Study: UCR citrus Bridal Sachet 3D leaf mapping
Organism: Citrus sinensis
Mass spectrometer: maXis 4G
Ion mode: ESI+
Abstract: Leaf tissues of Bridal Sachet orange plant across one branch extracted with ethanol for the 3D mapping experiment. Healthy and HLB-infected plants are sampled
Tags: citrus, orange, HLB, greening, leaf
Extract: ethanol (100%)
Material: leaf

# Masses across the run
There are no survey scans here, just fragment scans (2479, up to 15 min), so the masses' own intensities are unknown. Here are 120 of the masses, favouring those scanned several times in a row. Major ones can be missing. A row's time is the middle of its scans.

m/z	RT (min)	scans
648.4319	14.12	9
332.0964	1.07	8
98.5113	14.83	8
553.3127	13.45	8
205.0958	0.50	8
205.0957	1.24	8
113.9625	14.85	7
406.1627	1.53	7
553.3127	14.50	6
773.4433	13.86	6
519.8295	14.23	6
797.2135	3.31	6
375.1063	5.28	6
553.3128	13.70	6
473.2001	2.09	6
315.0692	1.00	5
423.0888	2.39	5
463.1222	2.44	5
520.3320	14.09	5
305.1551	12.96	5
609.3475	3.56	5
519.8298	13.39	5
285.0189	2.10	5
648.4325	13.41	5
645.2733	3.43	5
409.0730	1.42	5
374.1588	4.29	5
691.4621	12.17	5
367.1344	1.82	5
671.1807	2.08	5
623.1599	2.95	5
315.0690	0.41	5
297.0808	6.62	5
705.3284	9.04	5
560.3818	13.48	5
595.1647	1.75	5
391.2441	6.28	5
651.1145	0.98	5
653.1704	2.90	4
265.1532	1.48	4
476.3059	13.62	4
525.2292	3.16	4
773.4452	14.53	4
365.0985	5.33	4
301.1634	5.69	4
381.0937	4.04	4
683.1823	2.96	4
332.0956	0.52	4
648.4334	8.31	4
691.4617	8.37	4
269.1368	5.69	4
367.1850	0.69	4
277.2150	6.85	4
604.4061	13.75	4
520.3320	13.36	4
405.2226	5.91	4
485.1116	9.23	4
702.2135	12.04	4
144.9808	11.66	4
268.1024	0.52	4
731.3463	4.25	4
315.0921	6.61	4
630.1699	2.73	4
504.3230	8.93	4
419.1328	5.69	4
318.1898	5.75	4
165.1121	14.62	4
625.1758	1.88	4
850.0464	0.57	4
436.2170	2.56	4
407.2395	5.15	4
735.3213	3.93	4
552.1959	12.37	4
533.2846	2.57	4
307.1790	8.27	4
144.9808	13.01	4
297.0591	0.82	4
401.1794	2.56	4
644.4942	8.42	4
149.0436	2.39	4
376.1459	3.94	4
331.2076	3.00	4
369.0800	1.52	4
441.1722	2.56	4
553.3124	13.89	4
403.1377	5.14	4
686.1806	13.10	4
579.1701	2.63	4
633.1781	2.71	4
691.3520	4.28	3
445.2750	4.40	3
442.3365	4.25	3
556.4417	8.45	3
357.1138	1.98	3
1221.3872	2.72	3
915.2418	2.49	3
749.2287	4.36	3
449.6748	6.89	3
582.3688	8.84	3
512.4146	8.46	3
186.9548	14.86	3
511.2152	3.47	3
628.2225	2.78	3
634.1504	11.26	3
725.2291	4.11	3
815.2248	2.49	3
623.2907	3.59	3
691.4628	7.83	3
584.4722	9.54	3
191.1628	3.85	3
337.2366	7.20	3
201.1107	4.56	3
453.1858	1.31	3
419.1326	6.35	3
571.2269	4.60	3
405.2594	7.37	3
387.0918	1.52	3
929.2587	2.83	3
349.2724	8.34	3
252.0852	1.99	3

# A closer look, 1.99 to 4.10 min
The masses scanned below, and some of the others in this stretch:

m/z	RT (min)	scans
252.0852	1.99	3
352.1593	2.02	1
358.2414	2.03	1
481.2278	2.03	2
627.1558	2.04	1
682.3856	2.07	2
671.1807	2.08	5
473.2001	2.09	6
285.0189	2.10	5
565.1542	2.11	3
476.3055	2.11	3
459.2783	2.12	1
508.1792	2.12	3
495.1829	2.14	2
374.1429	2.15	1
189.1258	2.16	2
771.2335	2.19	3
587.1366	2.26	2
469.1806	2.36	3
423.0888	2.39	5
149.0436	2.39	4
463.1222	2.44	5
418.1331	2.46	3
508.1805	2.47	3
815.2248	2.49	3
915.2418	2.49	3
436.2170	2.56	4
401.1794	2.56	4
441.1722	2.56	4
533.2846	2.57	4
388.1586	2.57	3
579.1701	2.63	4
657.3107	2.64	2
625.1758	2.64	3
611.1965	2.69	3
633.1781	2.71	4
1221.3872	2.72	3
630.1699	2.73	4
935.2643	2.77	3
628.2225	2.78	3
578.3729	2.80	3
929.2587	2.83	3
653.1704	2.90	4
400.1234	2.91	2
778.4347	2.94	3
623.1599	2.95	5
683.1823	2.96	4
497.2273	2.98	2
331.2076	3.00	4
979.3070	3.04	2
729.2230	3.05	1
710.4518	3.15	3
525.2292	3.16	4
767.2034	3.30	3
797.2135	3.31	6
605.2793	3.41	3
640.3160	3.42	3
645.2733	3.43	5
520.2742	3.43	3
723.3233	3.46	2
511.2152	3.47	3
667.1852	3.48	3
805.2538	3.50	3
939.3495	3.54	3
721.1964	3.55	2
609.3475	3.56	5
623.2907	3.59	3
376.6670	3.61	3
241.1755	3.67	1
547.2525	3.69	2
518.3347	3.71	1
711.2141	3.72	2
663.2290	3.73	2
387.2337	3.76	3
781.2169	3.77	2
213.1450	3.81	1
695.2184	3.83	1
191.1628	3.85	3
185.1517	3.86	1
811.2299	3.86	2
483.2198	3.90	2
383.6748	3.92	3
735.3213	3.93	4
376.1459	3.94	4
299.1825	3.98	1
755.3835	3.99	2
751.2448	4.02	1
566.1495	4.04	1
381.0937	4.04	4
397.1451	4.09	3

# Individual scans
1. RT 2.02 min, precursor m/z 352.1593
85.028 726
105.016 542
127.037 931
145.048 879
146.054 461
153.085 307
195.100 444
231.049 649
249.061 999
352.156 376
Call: C14H26NO9+; most likely C14H22O9 as [M+NH4]+. No structure assigned.
Possible structures for C14H22O9 [M+NH4]+ (probability): CC(C)=CCOC1OC(COC(=O)CC(=O)O)C(O)C(O)C1O (in silico) (0.08); C=CC(C)(C)OC1OC(COC(=O)CC(=O)O)C(O)C(O)C1O (in silico) (0.03); something else (0.89)
Assigned peaks: 85.028 C4H5O2+; 127.037 C6H7O3+; 145.048 C6H9O4+; 195.100 C11H15O3+; 249.061 C9H13O8+; 352.156 C14H26NO9+ precursor

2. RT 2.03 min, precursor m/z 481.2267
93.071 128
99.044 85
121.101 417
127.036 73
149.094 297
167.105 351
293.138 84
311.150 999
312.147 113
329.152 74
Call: Composition C21H37O12+; not identified further. Some main peaks are unassigned, so the spectrum may be mixed.

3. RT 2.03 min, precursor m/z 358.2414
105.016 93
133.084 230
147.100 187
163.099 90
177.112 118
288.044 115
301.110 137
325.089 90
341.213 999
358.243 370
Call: C15H36NO8+; most likely C15H32O8 as [M+NH4]+. No structure assigned. A better scan would help confirm this.
Possible structures for C15H32O8 [M+NH4]+ (probability): COCCOCCOCCOCCOCCOCCOCCO (0.40); OCCCOCCOCCOCCOCCOCCOCCO (0.22); CC(O)COCCOCCOCCOCCOCCOCCO (0.03); something else (0.35)
Assigned peaks: 105.016 C3H5O4+; 133.084 C6H13O3+; 147.100 C7H15O3+; 177.112 C8H17O4+; 341.213 C15H33O8+ (NH3 lost); 358.243 C15H36NO8+ precursor

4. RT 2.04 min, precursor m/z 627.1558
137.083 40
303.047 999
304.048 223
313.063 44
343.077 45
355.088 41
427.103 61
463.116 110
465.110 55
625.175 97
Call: Tentatively Quercetin 3-O-sophoroside, O=c1c(OC2OC(CO)C(O)C(O)C2OC2OC(CO)C(O)C(O)C2O)c(-c2ccc(O)c(O)c2)oc2cc(O)cc(O)c12 or a related isomer (C27H30O17, [M+H]+).
Possible structures for C27H30O17 [M+H]+ (probability): q-Gal-glu, O=c1c(OC2OC(CO)C(O)C(O)C2O)c(-c2ccc(O)c(O)c2)oc2cc(OC3OC(CO)C(O)C(O)C3O)cc(O)c12 (0.04); Quercetin 3-O-sophoroside, O=c1c(OC2OC(CO)C(O)C(O)C2OC2OC(CO)C(O)C(O)C2O)c(-c2ccc(O)c(O)c2)oc2cc(O)cc(O)c12 (0.04); Quercetin 3-gentiobioside, O=c1c(OC2OC(COC3OC(CO)C(O)C(O)C3O)C(O)C(O)C2O)c(-c2ccc(O)c(O)c2)oc2cc(O)cc(O)c12 (0.03); something else (0.89)
Assigned peaks: 303.047 C15H11O7+; 355.088 C12H19O12+

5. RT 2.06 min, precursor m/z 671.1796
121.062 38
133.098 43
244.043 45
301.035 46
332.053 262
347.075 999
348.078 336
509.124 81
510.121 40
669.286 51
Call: C29H35O18+; most likely C29H34O18 as [M+H]+. No structure assigned.
Possible structures for C29H34O18 [M+H]+ (probability): COc1cc(-c2oc3cc(O)c(OC)c(O)c3c(=O)c2OC2OC(COC3OC(CO)C(O)C(O)C3O)C(O)C(O)C2O)ccc1O (0.08); Limocitrin 3-O-sophoroside, COc1cc(-c2oc3c(OC)c(O)cc(O)c3c(=O)c2OC2OC(CO)C(O)C(O)C2OC2OC(CO)C(O)C(O)C2O)ccc1O (0.03); COc1cc(-c2oc3c(OC)c(O)cc(O)c3c(=O)c2OC2OC(COC3OC(CO)C(O)C(O)C3O)C(O)C(O)C2O)ccc1O (in silico) (0.03); something else (0.86)
Assigned peaks: 301.035 C15H9O7+; 347.075 C17H15O8+; 509.124 C23H25O13+

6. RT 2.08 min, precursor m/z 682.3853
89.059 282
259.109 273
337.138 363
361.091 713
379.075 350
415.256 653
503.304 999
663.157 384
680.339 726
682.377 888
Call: Composition C28H60NO17+; not identified further. A better scan would help confirm this.
Assigned peaks: 89.059 C4H9O2+; 259.109 C19H15O+; 361.091 C18H17O8+; 415.256 C18H39O10+; 503.304 C22H47O12+; 682.377 C28H60NO17+ precursor

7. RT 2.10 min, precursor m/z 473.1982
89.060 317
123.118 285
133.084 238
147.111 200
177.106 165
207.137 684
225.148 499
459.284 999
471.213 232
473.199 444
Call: Best ion formula, uncertain: C22H33O11+. A better scan would help confirm this.

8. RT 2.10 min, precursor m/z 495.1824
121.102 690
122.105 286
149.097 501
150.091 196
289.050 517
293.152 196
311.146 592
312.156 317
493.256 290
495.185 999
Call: Best ion formula, uncertain: C24H31O11+. A better scan would help confirm this.

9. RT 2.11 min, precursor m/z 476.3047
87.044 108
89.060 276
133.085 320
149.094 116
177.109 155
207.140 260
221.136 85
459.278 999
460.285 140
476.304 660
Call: decaethylene glycol, OCCOCCOCCOCCOCCOCCOCCOCCOCCOCCO; C20H42O11, [M+NH4]+. No standard was run.
Possible structures for C20H42O11 [M+NH4]+ (probability): decaethylene glycol, OCCOCCOCCOCCOCCOCCOCCOCCOCCOCCO (0.95); something else (0.05)
Assigned peaks: 87.044 C4H7O2+; 89.060 C4H9O2+ (piece *CCOCCO); 133.085 C6H13O3+ (piece *CCOCCOCCO); 221.136 C10H21O5+ (piece *CCOCCOCCOCCOCCO); 459.278 C20H43O11+ (NH3 lost); 476.304 C20H46NO11+ precursor

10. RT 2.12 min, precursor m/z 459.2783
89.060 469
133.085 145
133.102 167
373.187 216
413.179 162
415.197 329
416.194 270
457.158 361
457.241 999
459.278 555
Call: Appears at about the same time as scan 9, and together they fit one molecule, C20H42O11, as [M+NH4]+ there and [M+H]+ here. So this ion is probably C20H43O11+.

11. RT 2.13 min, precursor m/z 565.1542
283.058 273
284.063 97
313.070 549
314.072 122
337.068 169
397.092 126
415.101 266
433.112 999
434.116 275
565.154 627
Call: C26H29O14+; most likely C26H28O14 as [M+H]+. No structure assigned. Likely class: Flavonoids.
Possible structures for C26H28O14 [M+H]+ (probability): Isovitexin 2''-O-arabinoside, O=c1cc(-c2ccc(O)cc2)oc2cc(O)c(C3OC(CO)C(O)C(O)C3OC3OCC(O)C(O)C3O)c(O)c12 (0.10); O=c1cc(-c2ccc(O)cc2)oc2c(C3OC(CO)C(O)C(O)C3OC3OCC(O)C(O)C3O)c(O)cc(O)c12 (0.06); O=c1cc(-c2ccc(O)cc2)oc2c(C3OC(CO)C(O)C(O)C3OC3OC(CO)C(O)C3O)c(O)cc(O)c12 (0.04); something else (0.80)
Assigned peaks: 283.058 C16H11O5+; 313.070 C17H13O6+; 337.068 C19H13O6+; 397.092 C21H17O8+; 415.101 C21H19O9+; 433.112 C21H21O10+; 565.154 C26H29O14+ precursor

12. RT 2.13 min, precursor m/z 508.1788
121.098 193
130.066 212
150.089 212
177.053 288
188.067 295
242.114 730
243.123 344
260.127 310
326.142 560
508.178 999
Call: C24H30NO11+; most likely C24H29NO11 as [M+H]+. No structure assigned. A better scan would help confirm this.
Assigned peaks: 130.066 C9H8N+; 177.053 C10H9O3+; 243.123 C12H19O5+; 260.127 C15H18NO3+; 326.142 C12H24NO9+

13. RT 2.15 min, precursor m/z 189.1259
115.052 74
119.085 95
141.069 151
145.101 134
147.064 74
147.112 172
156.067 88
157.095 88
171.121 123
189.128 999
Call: Composition C13H17O+; not identified further. A better scan would help confirm this.

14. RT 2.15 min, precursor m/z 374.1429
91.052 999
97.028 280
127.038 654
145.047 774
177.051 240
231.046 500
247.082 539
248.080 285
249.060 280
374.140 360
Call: Best ion formula, uncertain: C16H24NO9+.
Assigned peaks: 91.052 C7H7+; 97.028 C5H5O2+; 127.038 C6H7O3+; 249.060 C9H13O8+; 374.140 C16H24NO9+ precursor

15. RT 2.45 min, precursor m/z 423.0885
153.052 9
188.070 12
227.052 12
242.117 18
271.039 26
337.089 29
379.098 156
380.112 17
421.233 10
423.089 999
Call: C17H20NaO11+; most likely C17H20O11 as [M+Na]+. No structure assigned.
Possible structures for C17H20O11 [M+Na]+ (probability): COC(=O)c1ccccc1OC1OC(COC(=O)CC(=O)O)C(O)C(O)C1O (in silico) (0.21); something else (0.79)
Assigned peaks: 153.052 C6H10NaO3+; 227.052 C8H12NaO6+; 271.039 C9H12NaO8+; 337.089 C14H18NaO8+ (C3H2O3 lost); 379.098 C16H20NaO9+ (CO2 lost); 423.089 C17H20NaO11+ precursor

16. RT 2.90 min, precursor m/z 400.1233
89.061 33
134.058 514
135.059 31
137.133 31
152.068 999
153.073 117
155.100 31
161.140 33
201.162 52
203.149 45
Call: C17H22NO10+; most likely C17H21NO10 as [M+H]+. No structure assigned.
Possible structures for C17H21NO10 [M+H]+ (probability): CNc1ccccc1C(=O)OC1OC(COC(=O)CC(=O)O)C(O)C(O)C1O (in silico) (0.14); something else (0.86)
Assigned peaks: 134.058 C8H8NO+

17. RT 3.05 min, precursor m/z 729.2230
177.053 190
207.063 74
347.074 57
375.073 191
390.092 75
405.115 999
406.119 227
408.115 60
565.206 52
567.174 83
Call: C32H41O19+; most likely C32H40O19 as [M+H]+. No structure assigned.
Assigned peaks: 177.053 C10H9O3+; 207.063 C11H11O4+; 347.074 C17H15O8+; 405.115 C20H21O9+

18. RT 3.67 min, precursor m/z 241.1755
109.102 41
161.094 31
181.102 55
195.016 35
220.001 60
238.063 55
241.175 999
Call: Composition C12H26NaO3+; not identified further. This ion alone may not settle the call.

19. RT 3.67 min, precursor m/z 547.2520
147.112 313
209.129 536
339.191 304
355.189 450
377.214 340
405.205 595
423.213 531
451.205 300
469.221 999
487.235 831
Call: Best ion formula, uncertain: C29H39O10+.
Assigned peaks: 339.191 C22H27O3+; 355.189 C22H27O4+; 377.214 C18H33O8+; 405.205 C26H29O4+; 423.213 C26H31O5+; 469.221 C27H33O7+ (C2H6O3 lost); 487.235 C27H35O8+ (C2H4O2 lost)

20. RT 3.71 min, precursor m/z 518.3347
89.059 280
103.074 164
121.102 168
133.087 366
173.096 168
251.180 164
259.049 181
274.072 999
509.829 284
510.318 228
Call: Fragments with one fitting formula: 121.102 C9H13+, 89.059 C4H9O2+.

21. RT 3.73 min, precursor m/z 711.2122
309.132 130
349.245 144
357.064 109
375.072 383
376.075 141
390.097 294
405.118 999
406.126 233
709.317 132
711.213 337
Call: Best ion formula, uncertain: C32H39O18+.
Assigned peaks: 309.132 C16H21O6+; 357.064 C11H17O13+; 405.118 C20H21O9+; 711.213 C32H39O18+ precursor

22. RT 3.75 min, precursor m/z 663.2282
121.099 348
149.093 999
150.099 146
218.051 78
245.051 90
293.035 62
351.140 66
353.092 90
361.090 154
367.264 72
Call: Unknown.

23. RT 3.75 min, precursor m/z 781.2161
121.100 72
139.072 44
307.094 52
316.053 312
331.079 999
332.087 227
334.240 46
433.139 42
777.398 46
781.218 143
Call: Best ion formula, uncertain: C35H41O20+. A better scan would help confirm this.
Assigned peaks: 121.100 C9H13+; 307.094 C19H15O4+; 331.079 C17H15O7+; 781.218 C35H41O20+ precursor

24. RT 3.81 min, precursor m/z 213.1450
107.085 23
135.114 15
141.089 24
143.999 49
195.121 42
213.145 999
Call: Best ion formula, uncertain: C10H22NaO3+. This ion alone may not settle the call.

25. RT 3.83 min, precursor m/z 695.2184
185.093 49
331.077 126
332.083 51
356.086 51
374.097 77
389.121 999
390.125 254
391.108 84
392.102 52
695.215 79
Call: Best ion formula, uncertain: C32H39O17+.
Possible structures for C32H38O17 [M+H]+ (probability): COc1ccc(-c2oc3cc(OC)c(OC)c(OC)c3c(=O)c2OC2OC(COC(=O)CC(C)(O)CC(=O)O)C(O)C(O)C2O)cc1OC (0.07); COc1ccc(-c2oc3c(OC)c(OC)c(OC)c(OC)c3c(=O)c2OC2OC(COC(=O)CC(C)(O)CC(=O)O)C(O)C(O)C2O)cc1 (0.03); something else (0.90)
Assigned peaks: 389.121 C20H21O8+; 391.108 C12H23O14+; 695.215 C32H39O17+ precursor

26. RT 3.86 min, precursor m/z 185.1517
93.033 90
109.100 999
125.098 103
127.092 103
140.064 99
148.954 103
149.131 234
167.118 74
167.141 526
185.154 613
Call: C11H21O2+; most likely C11H20O2 as [M+H]+. No structure assigned. A better scan would help confirm this.
Assigned peaks: 109.100 C8H13+ (C3H8O2 lost); 149.131 C11H17+ (2 H2O lost); 185.154 C11H21O2+ precursor

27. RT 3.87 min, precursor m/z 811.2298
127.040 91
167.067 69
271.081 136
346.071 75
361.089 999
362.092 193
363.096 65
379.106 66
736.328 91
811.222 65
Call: Best ion formula, uncertain: C36H43O21+.
Assigned peaks: 271.081 C12H15O7+; 361.089 C18H17O8+; 379.106 C11H23O14+; 811.222 C36H43O21+ precursor

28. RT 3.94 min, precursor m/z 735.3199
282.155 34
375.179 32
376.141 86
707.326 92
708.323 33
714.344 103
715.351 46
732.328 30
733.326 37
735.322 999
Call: Best ion formula, uncertain: C37H44N8NaO7+. A better scan would help confirm this.
Assigned peaks: 707.326 C36H44N8NaO6+ (CO lost); 735.322 C37H44N8NaO7+ precursor

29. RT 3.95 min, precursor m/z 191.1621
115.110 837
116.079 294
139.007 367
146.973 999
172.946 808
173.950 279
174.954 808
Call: Composition C10H23O3+; not identified further. A better scan would help confirm this.

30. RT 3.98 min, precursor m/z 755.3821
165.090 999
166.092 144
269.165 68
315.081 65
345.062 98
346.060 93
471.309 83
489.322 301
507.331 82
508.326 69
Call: Level 4: C41H48F2N8O4 | [M+H]+.

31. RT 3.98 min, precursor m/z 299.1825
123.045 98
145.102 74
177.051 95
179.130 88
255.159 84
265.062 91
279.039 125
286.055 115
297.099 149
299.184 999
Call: Best ion formula, uncertain: C16H27O5+. A better scan would help confirm this.

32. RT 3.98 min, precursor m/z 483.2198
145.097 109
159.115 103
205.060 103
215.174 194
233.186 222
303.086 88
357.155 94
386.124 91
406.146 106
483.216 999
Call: Mass differences fit C12H20O10 to 159.115.

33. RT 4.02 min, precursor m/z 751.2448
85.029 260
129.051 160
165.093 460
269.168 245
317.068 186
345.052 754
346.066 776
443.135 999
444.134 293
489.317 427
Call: Best ion formula, uncertain: C33H44NaO18+. A better scan would help confirm this.
Assigned peaks: 85.029 C4H5O2+; 129.051 C4H10NaO3+; 317.068 C9H17O12+

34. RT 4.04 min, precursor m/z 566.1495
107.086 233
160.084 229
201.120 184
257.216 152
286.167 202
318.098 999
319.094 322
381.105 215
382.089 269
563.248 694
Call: Best ion formula, uncertain: C25H28NO14+. A better scan would help confirm this.
Assigned peaks: 107.086 C8H11+; 318.098 C16H16NO6+; 319.094 C20H15O4+; 382.089 C20H16NO7+

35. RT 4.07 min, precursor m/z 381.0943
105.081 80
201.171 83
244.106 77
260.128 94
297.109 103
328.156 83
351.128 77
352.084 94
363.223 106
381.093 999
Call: Best ion formula, uncertain: C19H18NaO7+. A better scan would help confirm this.

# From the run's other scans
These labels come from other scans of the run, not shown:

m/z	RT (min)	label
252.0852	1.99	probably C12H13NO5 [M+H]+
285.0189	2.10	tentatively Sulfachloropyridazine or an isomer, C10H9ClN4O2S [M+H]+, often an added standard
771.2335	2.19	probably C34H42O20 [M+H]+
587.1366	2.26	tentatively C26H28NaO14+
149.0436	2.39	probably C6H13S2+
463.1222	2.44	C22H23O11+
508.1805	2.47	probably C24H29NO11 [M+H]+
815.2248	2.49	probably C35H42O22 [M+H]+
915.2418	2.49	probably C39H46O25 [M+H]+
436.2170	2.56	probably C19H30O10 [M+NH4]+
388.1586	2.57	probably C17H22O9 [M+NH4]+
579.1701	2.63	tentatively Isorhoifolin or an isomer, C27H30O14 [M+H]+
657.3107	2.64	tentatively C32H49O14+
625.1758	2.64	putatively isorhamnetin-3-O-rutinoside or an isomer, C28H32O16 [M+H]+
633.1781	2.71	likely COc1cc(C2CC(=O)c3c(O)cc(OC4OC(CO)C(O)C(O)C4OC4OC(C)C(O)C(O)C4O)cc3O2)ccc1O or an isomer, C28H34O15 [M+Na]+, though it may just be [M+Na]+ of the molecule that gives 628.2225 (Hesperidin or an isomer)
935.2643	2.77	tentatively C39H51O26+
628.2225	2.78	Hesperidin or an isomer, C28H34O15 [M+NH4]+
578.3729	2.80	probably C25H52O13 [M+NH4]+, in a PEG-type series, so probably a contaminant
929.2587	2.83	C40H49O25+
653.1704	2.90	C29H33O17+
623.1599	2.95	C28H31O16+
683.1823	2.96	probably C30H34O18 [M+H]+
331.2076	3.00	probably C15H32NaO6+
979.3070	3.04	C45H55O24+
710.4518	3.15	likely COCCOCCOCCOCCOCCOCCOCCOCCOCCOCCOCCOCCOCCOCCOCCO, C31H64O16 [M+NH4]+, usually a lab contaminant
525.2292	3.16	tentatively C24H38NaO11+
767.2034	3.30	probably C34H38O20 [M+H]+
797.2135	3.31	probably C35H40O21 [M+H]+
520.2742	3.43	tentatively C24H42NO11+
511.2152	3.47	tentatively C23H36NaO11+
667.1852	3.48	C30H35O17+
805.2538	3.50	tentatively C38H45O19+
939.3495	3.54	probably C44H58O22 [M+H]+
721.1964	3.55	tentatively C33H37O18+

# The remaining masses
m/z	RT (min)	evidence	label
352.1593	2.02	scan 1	probably C14H22O9 [M+NH4]+
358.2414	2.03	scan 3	probably C15H32O8 [M+NH4]+
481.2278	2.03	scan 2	probably C21H37O12+ (the spectrum may be mixed)
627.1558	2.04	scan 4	tentatively Quercetin 3-O-sophoroside or an isomer, C27H30O17 [M+H]+
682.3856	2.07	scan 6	probably C28H60NO17+
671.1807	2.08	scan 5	probably C29H34O18 [M+H]+
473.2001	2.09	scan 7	tentatively C22H33O11+
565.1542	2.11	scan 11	probably C26H28O14 [M+H]+
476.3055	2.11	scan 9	decaethylene glycol, C20H42O11 [M+NH4]+, usually a lab contaminant
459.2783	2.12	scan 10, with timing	probably [M+H]+ of the molecule that gives 476.3055 (decaethylene glycol), usually a lab contaminant
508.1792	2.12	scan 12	probably C24H29NO11 [M+H]+
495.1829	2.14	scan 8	tentatively C24H31O11+
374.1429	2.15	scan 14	tentatively C16H24NO9+
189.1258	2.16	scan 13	probably C13H17O+
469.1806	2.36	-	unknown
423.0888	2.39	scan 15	probably C17H20O11 [M+Na]+
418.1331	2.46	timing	probably [M+NH4]+ of the molecule that gives 423.0888 (C17H20O11)
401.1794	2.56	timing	probably [M+H-H2O]+ of the molecule that gives 436.2170 (C19H30O10)
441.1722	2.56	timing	probably [M+Na]+ of the molecule that gives 436.2170 (C19H30O10)
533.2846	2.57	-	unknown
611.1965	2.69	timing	probably [M+H]+ of the molecule that gives 628.2225 (Hesperidin or an isomer)
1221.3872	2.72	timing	probably [2M+H]+ of the molecule that gives 628.2225 (Hesperidin or an isomer)
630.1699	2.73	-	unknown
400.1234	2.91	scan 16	probably C17H21NO10 [M+H]+
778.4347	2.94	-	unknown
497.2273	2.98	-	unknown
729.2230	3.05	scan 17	probably C32H40O19 [M+H]+
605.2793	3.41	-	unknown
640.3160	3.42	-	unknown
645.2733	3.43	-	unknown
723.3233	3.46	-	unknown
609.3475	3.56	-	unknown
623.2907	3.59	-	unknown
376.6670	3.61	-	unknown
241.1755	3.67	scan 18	probably C12H26NaO3+
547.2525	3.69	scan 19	tentatively C29H39O10+
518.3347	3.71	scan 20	unknown
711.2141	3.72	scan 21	tentatively C32H39O18+
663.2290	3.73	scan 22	unknown
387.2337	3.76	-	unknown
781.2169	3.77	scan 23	tentatively C35H41O20+
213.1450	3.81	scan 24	tentatively C10H22NaO3+
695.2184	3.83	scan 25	tentatively C32H39O17+
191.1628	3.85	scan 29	probably C10H23O3+
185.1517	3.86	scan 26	probably C11H20O2 [M+H]+
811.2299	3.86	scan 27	tentatively C36H43O21+
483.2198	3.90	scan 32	unknown
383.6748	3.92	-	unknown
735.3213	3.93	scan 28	tentatively C37H44N8NaO7+
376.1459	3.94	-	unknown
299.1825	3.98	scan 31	tentatively C16H27O5+
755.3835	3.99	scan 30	probably C41H48F2N8O4 [M+H]+
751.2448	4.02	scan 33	tentatively C33H44NaO18+
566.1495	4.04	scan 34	tentatively C25H28NO14+
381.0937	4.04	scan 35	tentatively C19H18NaO7+
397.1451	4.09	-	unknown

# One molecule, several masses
- At 2.11 min, 2 masses probably come from one molecule, decaethylene glycol (C20H42O11), usually a lab contaminant: 476.3055 [M+NH4]+ and 459.2783 [M+H]+.
- At 2.39 min, 2 masses probably come from one molecule, C17H20O11: 423.0888 [M+Na]+ and 418.1331 [M+NH4]+.
- At 2.56 min, 3 masses probably come from one molecule, C19H30O10: 436.2170 [M+NH4]+, 441.1722 [M+Na]+ and 401.1794 [M+H-H2O]+.
- At 2.78 min, 3 masses probably come from one molecule, Hesperidin or an isomer (C28H34O15): 628.2225 [M+NH4]+, 611.1965 [M+H]+ and 1221.3872 [2M+H]+.